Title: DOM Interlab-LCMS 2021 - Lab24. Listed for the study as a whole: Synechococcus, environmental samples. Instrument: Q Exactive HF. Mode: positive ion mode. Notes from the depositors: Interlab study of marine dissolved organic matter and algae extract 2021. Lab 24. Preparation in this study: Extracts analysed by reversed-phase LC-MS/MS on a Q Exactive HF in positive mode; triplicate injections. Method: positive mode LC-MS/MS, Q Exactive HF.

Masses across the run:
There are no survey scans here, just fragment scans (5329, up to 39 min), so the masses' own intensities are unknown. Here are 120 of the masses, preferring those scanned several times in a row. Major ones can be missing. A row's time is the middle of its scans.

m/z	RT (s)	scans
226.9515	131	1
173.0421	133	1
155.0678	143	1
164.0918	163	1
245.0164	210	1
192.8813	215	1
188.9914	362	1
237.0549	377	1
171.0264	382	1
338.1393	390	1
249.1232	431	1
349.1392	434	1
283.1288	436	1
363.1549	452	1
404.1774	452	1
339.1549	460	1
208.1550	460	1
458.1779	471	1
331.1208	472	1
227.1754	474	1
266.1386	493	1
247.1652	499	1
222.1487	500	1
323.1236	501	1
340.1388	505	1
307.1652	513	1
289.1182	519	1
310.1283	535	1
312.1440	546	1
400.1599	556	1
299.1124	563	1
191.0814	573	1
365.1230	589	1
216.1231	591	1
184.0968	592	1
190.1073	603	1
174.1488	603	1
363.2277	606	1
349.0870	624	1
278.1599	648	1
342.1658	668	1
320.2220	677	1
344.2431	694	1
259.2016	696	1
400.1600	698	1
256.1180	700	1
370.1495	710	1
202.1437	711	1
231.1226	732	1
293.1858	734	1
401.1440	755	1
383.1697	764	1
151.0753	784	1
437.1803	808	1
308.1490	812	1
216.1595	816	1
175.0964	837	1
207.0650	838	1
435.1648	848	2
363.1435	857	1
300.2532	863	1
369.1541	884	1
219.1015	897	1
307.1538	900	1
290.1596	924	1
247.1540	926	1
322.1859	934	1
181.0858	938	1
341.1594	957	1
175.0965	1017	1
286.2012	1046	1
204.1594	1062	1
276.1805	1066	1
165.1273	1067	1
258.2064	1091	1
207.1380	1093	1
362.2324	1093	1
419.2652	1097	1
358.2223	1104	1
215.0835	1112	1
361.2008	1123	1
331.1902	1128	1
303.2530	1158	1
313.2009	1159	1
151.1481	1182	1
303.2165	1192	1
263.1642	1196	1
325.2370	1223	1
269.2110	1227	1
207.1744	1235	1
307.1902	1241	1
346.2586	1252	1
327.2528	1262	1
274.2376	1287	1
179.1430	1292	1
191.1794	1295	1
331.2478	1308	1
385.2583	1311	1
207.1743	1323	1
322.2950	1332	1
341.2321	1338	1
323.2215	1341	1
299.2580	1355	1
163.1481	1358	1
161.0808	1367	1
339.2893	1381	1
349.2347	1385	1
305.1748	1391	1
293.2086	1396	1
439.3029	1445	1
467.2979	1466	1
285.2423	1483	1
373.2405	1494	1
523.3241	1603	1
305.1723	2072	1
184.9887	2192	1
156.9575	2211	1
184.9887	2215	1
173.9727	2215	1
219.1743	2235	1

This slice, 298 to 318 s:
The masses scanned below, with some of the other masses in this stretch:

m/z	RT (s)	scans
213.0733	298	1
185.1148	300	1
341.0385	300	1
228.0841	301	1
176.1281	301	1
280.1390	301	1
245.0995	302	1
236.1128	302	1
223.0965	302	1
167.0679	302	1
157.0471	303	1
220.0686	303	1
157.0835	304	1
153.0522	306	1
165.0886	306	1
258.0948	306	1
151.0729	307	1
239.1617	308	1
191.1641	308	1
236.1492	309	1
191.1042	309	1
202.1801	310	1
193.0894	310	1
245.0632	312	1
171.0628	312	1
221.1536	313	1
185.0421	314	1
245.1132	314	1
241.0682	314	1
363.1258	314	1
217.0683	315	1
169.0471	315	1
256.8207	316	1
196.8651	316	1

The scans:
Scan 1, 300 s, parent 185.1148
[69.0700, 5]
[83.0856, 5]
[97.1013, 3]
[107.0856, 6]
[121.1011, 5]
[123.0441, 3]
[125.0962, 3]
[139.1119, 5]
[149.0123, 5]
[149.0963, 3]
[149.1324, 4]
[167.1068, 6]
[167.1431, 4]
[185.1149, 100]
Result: Best ion formula, uncertain: C8H18NaO3+. A better scan would help confirm this.

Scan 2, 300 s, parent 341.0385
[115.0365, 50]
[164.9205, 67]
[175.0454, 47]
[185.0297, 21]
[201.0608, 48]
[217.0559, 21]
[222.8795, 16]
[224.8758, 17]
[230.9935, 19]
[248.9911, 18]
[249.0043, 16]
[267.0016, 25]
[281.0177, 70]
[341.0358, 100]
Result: Mass differences fit C2H4O2 to 281.0177. No confident formula. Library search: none.

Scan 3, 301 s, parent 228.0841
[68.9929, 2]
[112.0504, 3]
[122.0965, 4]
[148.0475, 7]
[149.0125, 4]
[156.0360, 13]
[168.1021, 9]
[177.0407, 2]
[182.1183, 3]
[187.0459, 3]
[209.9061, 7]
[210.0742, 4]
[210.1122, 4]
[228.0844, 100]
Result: Mass differences fit H2O to 210.0742. Low-mass fragments fit 112.0504 C4H6N3O+. No confident formula. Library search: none.

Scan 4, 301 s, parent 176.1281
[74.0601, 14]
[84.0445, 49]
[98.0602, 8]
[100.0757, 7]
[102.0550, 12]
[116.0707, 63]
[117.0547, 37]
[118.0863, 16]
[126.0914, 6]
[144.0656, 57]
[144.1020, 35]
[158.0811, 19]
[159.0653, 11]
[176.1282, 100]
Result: C8H18NO3+; most likely C8H17NO3 as [M+H]+. No structure assigned. Estimated probability 0.88.
Peaks:
- 74.0601 C3H8NO+
- 84.0445 C4H6NO+
- 98.0602 C5H8NO+
- 100.0757 C5H10NO+ loss of C3H8O2
- 102.0550 C4H8NO2+ loss of C4H10O
- 116.0707 C5H10NO2+ loss of C3H8O
- 117.0547 C5H9O3+ loss of C3H9N
- 118.0863 C5H12NO2+ loss of C3H6O
- 126.0914 C7H12NO+
- 144.1020 C7H14NO2+ loss of CH4O
- 176.1282 C8H18NO3+ (precursor)

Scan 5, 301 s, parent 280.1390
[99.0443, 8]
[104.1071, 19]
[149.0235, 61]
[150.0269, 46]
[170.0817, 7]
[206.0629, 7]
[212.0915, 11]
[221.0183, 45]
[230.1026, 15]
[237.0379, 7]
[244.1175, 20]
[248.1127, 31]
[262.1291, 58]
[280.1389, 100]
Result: C11H22NO7+; most likely C11H21NO7 as [M+H]+. No structure assigned. Estimated probability 0.70.
Peaks:
- 99.0443 C5H7O2+
- 104.1071 C5H14NO+
- 149.0235 C8H5O3+
- 170.0817 C8H12NO3+
- 212.0915 C10H14NO4+
- 230.1026 C10H16NO5+
- 244.1175 C11H18NO5+ loss of 2 H2O
- 248.1127 C10H18NO6+ loss of CH4O
- 262.1291 C11H20NO6+ loss of H2O
- 280.1389 C11H22NO7+ (precursor)

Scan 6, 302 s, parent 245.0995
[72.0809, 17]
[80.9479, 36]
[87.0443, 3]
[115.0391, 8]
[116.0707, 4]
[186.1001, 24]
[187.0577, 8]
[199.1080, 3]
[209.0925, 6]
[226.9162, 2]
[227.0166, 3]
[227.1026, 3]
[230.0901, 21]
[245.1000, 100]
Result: Low-mass fragments fit 116.0707 C5H10NO2+, 87.0443 C4H7O2+, 72.0809 C4H10N+. No confident formula. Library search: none.

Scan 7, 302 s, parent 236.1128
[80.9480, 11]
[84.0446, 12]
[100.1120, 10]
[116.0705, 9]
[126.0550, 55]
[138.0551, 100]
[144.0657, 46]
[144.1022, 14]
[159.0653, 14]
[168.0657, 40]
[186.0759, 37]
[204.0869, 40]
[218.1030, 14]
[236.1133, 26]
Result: C9H18NO6+; most likely C9H17NO6 as [M+H]+. No structure assigned. Estimated probability 0.96. Likely class: Organooxygen compounds.
Peaks:
- 84.0446 C4H6NO+
- 100.1120 C6H14N+
- 116.0705 C5H10NO2+
- 126.0550 C6H8NO2+
- 138.0551 C7H8NO2+
- 144.0657 C6H10NO3+ loss of C3H8O3
- 144.1022 C7H14NO2+ loss of C2H4O4
- 159.0653 C7H11O4+ loss of C2H7NO2
- 168.0657 C8H10NO3+
- 186.0759 C8H12NO4+
- 204.0869 C8H14NO5+ loss of CH4O
- 218.1030 C9H16NO5+ loss of H2O
- 236.1133 C9H18NO6+ (precursor)
Structure candidates for C9H17NO6 [M+H]+, most likely first:
- COC1C(O)C(CO)OC(O)C1NC(C)=O (0.13)
- Methyl 2-acetamido-2-deoxy-glucopyranoside, COC1OC(CO)C(O)C(O)C1NC(C)=O (0.10)
- something else (0.77)

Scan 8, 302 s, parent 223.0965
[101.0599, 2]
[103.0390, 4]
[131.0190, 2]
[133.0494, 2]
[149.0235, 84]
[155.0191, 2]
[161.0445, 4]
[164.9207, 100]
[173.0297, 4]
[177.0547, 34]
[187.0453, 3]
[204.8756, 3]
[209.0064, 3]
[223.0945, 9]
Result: Ion formula C12H15O4+; adduct and structure open. Estimated probability 0.99.
Peaks:
- 103.0390 C4H7O3+
- 149.0235 C8H5O3+ loss of C4H10O
- 177.0547 C10H9O3+ loss of C2H6O
- 223.0945 C12H15O4+ (precursor)

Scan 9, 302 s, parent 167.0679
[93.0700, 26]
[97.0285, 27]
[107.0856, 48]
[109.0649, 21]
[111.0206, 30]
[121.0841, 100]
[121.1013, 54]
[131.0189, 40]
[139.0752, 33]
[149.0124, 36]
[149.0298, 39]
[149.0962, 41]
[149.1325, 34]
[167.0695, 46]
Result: Low-mass fragments fit 97.0285 C5H5O2+. No confident formula. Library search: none.

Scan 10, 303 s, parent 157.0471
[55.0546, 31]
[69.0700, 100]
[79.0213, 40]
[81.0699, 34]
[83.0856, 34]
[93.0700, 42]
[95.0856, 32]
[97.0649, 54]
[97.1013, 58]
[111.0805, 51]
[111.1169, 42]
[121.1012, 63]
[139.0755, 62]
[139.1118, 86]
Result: Best ion formula, uncertain: C5H10NaO4+. Much of the strong signal is not assigned to this ion.

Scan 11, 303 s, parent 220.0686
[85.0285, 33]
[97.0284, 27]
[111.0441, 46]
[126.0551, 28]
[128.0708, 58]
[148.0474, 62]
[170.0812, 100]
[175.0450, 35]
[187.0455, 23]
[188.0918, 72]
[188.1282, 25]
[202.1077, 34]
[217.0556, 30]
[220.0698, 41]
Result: Low-mass fragments fit 128.0708 C6H10NO2+, 126.0551 C6H8NO2+, 111.0441 C6H7O2+, 97.0284 C5H5O2+, 85.0285 C4H5O2+. No confident formula. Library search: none.

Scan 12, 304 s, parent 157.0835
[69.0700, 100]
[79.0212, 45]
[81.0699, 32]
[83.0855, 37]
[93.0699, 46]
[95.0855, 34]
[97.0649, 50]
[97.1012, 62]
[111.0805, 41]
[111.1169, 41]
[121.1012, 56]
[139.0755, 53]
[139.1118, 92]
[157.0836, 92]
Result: C6H14NaO3+; most likely C6H14O3 as [M+Na]+. No structure assigned.

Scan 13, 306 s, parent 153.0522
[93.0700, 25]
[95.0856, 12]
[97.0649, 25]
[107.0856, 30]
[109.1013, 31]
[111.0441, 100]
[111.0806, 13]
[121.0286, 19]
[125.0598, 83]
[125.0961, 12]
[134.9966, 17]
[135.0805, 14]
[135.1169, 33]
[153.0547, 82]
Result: Low-mass fragments fit 111.0441 C6H7O2+, 97.0649 C6H9O+. No confident formula. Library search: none.

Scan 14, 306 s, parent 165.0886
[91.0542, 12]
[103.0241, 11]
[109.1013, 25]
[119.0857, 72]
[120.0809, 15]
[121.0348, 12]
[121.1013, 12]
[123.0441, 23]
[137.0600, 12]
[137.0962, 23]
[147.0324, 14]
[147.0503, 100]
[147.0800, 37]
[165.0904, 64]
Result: Low-mass fragments fit 120.0809 C8H10N+, 109.1013 C8H13+, 91.0542 C7H7+. No confident formula. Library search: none.

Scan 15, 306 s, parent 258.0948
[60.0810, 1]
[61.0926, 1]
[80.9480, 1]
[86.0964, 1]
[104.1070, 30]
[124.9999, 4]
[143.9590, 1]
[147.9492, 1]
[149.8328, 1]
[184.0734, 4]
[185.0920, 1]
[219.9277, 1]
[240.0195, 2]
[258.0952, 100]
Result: Tentatively Methyl 2-acetamido-2-deoxy-glucopyranoside, COC1OC(CO)C(O)C(O)C1NC(C)=O or a related isomer (C9H17NO6, [M+Na]+). Estimated probability 0.57. Likely class: Organooxygen compounds. This ion alone may not settle the call.
Peaks:
- 104.1070 C5H14NO+
- 258.0952 C9H17NNaO6+ (precursor)

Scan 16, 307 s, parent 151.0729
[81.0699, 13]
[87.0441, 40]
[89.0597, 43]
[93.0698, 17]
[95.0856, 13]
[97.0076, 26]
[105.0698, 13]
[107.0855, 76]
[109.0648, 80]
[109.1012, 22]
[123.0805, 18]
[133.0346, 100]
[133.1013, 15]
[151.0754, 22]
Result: Ion formula C9H11O2+; adduct and structure open. Estimated probability 0.92.
Peaks:
- 81.0699 C6H9+ loss of C3H2O2
- 87.0441 C4H7O2+ loss of C5H4
- 93.0698 C7H9+ loss of C2H2O2
- 95.0856 C7H11+ loss of C2O2
- 105.0698 C8H9+ loss of CH2O2
- 107.0855 C8H11+ loss of CO2
- 109.0648 C7H9O+ loss of C2H2O
- 123.0805 C8H11O+ loss of CO
- 151.0754 C9H11O2+ (precursor)

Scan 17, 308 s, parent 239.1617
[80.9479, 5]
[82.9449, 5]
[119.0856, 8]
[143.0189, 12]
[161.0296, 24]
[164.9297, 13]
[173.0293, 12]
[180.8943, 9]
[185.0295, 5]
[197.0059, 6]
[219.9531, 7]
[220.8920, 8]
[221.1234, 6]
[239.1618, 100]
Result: Best ion formula, uncertain: C12H24NaO3+. This ion alone may not settle the call.

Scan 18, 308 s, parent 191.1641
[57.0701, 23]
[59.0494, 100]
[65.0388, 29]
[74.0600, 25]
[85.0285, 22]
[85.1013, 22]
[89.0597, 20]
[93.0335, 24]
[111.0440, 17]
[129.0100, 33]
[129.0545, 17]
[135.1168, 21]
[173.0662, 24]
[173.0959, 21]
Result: C10H23O3+; most likely C10H22O3 as [M+H]+. No structure assigned.

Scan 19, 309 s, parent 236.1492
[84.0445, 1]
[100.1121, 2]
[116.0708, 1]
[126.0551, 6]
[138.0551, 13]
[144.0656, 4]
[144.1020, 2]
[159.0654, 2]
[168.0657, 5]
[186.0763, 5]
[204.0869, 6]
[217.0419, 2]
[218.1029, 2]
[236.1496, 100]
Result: Best ion formula, uncertain: C10H22NO5+. This spectrum alone may not be enough to confirm it. Estimated probability 0.73.
Peaks:
- 84.0445 C4H6NO+
- 100.1121 C6H14N+
- 116.0708 C5H10NO2+
- 126.0551 C6H8NO2+
- 138.0551 C7H8NO2+
- 144.1020 C7H14NO2+ loss of C3H8O3
- 159.0654 C7H11O4+
- 236.1496 C10H22NO5+ (precursor)

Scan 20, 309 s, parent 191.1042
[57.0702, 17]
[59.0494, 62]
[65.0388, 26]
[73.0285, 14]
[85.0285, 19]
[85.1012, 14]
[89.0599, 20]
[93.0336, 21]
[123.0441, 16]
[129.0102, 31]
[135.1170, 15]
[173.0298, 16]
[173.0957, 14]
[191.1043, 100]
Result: Best ion formula, uncertain: C10H16NaO2+. Estimated probability 0.89.
Peaks:
- 57.0702 C4H9+
- 59.0494 C3H7O+
- 65.0388 C5H5+
- 73.0285 C3H5O2+
- 85.0285 C4H5O2+
- 85.1012 C6H13+
- 93.0336 C6H5O+
- 191.1043 C10H16NaO2+ (precursor)

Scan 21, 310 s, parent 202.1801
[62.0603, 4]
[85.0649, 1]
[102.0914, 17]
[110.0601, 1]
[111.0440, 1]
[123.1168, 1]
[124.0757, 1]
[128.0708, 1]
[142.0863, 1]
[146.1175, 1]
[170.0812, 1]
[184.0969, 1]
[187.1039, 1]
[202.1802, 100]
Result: [M+H]+ of C11H23NO2, probably 4-Hydroxy-1-(2-hydroxyethyl)-2,2,6,6-tetramethylpiperidine, CC1(C)CC(O)CC(C)(C)N1CCO. Estimated probability 0.76. Likely class: Piperidines.
Peaks:
- 62.0603 C2H8NO+
- 85.0649 C5H9O+
- 102.0914 C5H12NO+
- 123.1168 C9H15+
- 146.1175 C7H16NO2+ loss of C4H8
- 202.1802 C11H24NO2+ (precursor)
Structure candidates for C11H23NO2 [M+H]+, most likely first:
- 4-Hydroxy-1-(2-hydroxyethyl)-2,2,6,6-tetramethylpiperidine, CC1(C)CC(O)CC(C)(C)N1CCO (0.76)
- 1-(2-hydroxyethyl)-2,2,5,6-tetramethylpiperidin-4-ol, CC1C(O)CC(C)(C)N(CCO)C1C (0.04)
- 1-(2-hydroxyethyl)-2,2,5,5-tetramethylpiperidin-4-ol, CC1(C)CN(CCO)C(C)(C)CC1O (0.04)
- something else (0.16)

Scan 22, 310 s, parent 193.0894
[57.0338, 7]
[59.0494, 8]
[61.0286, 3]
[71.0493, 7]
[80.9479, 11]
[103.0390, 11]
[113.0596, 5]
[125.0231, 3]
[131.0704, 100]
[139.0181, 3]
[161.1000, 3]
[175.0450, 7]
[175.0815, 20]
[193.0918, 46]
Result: Best ion formula, uncertain: C8H17O3S+. Estimated probability 0.87.
Peaks:
- 57.0338 C3H5O+
- 59.0494 C3H7O+
- 71.0493 C4H7O+
- 103.0390 C4H7O3+ loss of C4H10S
- 113.0596 C6H9O2+
- 131.0704 C6H11O3+ loss of C2H6S

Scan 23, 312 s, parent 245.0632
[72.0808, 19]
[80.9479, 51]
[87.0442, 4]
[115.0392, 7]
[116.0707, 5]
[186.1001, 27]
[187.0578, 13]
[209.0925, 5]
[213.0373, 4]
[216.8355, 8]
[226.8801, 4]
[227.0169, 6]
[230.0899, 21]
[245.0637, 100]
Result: Low-mass fragments fit 115.0392 C5H7O3+, 87.0442 C4H7O2+. No confident formula. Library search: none.

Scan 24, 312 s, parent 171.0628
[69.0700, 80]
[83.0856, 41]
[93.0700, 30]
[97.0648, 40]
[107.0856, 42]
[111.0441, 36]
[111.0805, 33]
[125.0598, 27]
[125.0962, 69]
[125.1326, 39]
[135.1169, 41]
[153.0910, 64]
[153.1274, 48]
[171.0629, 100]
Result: C6H12NaO4+; most likely C6H12O4 as [M+Na]+. No structure assigned.

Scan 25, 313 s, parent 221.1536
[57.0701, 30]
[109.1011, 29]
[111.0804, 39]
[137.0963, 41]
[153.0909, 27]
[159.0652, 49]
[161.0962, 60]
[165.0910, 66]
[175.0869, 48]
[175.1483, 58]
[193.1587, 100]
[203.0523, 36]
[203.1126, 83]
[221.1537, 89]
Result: C14H21O2+; most likely C14H20O2 as [M+H]+. No structure assigned. Estimated probability 0.78.
Peaks:
- 57.0701 C4H9+
- 109.1011 C8H13+
- 111.0804 C7H11O+
- 137.0963 C9H13O+ loss of C5H8O
- 153.0909 C9H13O2+ loss of C5H8
- 161.0962 C11H13O+ loss of C3H8O
- 165.0910 C10H13O2+ loss of C4H8
- 175.1483 C13H19+ loss of CH2O2
- 193.1587 C13H21O+ loss of CO
- 221.1537 C14H21O2+ (precursor)
Structure candidates for C14H20O2 [M+H]+, most likely first:
- 2,6-Di-tert-butyl-1,4-benzoquinone, CC(C)(C)C1=CC(=O)C=C(C(C)(C)C)C1=O (0.06)
- 3,5-Di-tert-butyl-o-benzoquinone, CC(C)(C)C1=CC(=O)C(=O)C(C(C)(C)C)=C1 (0.06)
- something else (0.88)

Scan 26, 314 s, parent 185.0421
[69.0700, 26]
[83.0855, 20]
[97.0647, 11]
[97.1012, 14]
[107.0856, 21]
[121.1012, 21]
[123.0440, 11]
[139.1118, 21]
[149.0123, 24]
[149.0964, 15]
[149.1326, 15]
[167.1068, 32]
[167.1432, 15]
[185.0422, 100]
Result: Ion formula C6H10NaO5+; adduct and structure open.

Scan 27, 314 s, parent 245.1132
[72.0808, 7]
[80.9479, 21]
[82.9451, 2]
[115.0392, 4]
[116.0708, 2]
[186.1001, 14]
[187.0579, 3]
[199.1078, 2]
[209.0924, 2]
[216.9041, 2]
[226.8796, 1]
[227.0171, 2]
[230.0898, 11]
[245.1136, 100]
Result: Ion formula C10H17N2O5+; adduct and structure open. Estimated probability 0.99.
Peaks:
- 72.0808 C4H10N+
- 115.0392 C5H7O3+
- 116.0708 C5H10NO2+
- 199.1078 C9H15N2O3+ loss of CH2O2
- 209.0924 C10H13N2O3+ loss of 2 H2O
- 230.0898 C9H14N2O5+•
- 245.1136 C10H17N2O5+ (precursor)

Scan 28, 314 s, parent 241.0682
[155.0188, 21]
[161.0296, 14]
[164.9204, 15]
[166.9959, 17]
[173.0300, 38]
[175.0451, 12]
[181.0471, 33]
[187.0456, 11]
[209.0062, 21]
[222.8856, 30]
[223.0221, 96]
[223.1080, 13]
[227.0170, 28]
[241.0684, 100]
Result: Ion formula C9H14NaO6+; adduct and structure open.

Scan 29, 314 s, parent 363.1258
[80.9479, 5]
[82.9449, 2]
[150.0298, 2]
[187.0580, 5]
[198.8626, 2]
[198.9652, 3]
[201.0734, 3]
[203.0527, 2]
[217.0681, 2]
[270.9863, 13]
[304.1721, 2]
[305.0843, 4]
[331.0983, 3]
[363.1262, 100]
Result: C13H24NaO10+; most likely C13H24O10 as [M+Na]+. No structure assigned.

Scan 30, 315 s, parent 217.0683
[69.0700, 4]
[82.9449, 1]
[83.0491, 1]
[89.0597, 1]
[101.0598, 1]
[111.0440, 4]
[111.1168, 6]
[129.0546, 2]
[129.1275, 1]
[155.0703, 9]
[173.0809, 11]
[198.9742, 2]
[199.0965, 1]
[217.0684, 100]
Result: Best ion formula, uncertain: C7H14NaO6+. May be an in-source fragment.

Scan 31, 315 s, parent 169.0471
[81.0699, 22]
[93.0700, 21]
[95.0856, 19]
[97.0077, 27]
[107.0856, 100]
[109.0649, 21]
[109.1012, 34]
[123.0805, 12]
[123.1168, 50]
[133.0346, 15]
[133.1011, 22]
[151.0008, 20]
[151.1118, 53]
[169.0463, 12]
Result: Best ion formula, uncertain: C6H10NaO4+. Much of the strong signal is not assigned to this ion.

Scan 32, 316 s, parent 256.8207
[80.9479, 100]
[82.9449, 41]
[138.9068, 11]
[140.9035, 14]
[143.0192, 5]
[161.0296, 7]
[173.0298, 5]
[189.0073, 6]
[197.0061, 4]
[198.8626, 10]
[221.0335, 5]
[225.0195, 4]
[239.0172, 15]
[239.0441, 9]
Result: Reads as inorganic or metal-containing ion. Estimated probability 0.80.

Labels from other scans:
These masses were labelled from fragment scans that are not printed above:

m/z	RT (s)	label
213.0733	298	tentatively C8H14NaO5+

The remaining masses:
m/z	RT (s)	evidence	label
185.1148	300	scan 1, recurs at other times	tentatively C8H18NaO3+ (perhaps background, or a peak's tail)
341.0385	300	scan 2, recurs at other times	unlabelled (perhaps background, or a peak's tail)
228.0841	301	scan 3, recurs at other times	unlabelled (perhaps background, or a peak's tail)
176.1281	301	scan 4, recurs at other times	probably C8H17NO3 [M+H]+ (perhaps background, or a peak's tail)
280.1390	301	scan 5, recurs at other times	probably C11H21NO7 [M+H]+ (perhaps background, or a peak's tail)
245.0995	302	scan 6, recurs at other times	unlabelled (perhaps background, or a peak's tail)
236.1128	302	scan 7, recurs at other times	probably C9H17NO6 [M+H]+ (perhaps background, or a peak's tail)
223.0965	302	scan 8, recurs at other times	C12H15O4+ (perhaps background, or a peak's tail)
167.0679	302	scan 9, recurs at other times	unlabelled (perhaps background, or a peak's tail)
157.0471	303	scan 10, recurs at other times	tentatively C5H10NaO4+ (the spectrum may be mixed) (perhaps background, or a peak's tail)
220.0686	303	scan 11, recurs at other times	unlabelled (perhaps background, or a peak's tail)
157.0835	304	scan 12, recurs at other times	probably C6H14O3 [M+Na]+ (perhaps background, or a peak's tail)
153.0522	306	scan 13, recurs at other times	unlabelled (perhaps background, or a peak's tail)
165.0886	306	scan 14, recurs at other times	unlabelled (perhaps background, or a peak's tail)
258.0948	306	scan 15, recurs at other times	tentatively Methyl 2-acetamido-2-deoxy-glucopyranoside or an isomer, C9H17NO6 [M+Na]+ (perhaps background, or a peak's tail)
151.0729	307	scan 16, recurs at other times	C9H11O2+ (perhaps background, or a peak's tail)
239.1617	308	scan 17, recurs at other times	tentatively C12H24NaO3+ (perhaps background, or a peak's tail)
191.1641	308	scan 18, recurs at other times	probably C10H22O3 [M+H]+ (perhaps background, or a peak's tail)
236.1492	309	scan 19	tentatively C10H22NO5+
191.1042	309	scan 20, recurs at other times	tentatively C10H16NaO2+ (perhaps background, or a peak's tail)
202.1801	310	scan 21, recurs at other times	likely 4-Hydroxy-1-(2-hydroxyethyl)-2,2,6,6-tetramethylpiperidine, C11H23NO2 [M+H]+, usually a lab contaminant (perhaps background, or a peak's tail)
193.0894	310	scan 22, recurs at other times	tentatively C8H17O3S+ (perhaps background, or a peak's tail)
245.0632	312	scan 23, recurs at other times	unlabelled (perhaps background, or a peak's tail)
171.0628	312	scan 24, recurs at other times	probably C6H12O4 [M+Na]+ (perhaps background, or a peak's tail)
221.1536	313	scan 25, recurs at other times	probably C14H20O2 [M+H]+ (perhaps background, or a peak's tail)
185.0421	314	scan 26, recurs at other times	probably C6H10NaO5+ (perhaps background, or a peak's tail)
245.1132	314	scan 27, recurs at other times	C10H17N2O5+ (perhaps background, or a peak's tail)
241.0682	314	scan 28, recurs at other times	probably C9H14NaO6+ (perhaps background, or a peak's tail)
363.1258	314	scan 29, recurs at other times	probably C13H24O10 [M+Na]+ (perhaps background, or a peak's tail)
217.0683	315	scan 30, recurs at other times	tentatively C7H14NaO6+ (perhaps background, or a peak's tail)
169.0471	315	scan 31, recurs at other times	tentatively C6H10NaO4+ (the spectrum may be mixed) (perhaps background, or a peak's tail)
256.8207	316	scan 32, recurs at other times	probably an inorganic or metal-containing ion (perhaps background, or a peak's tail)
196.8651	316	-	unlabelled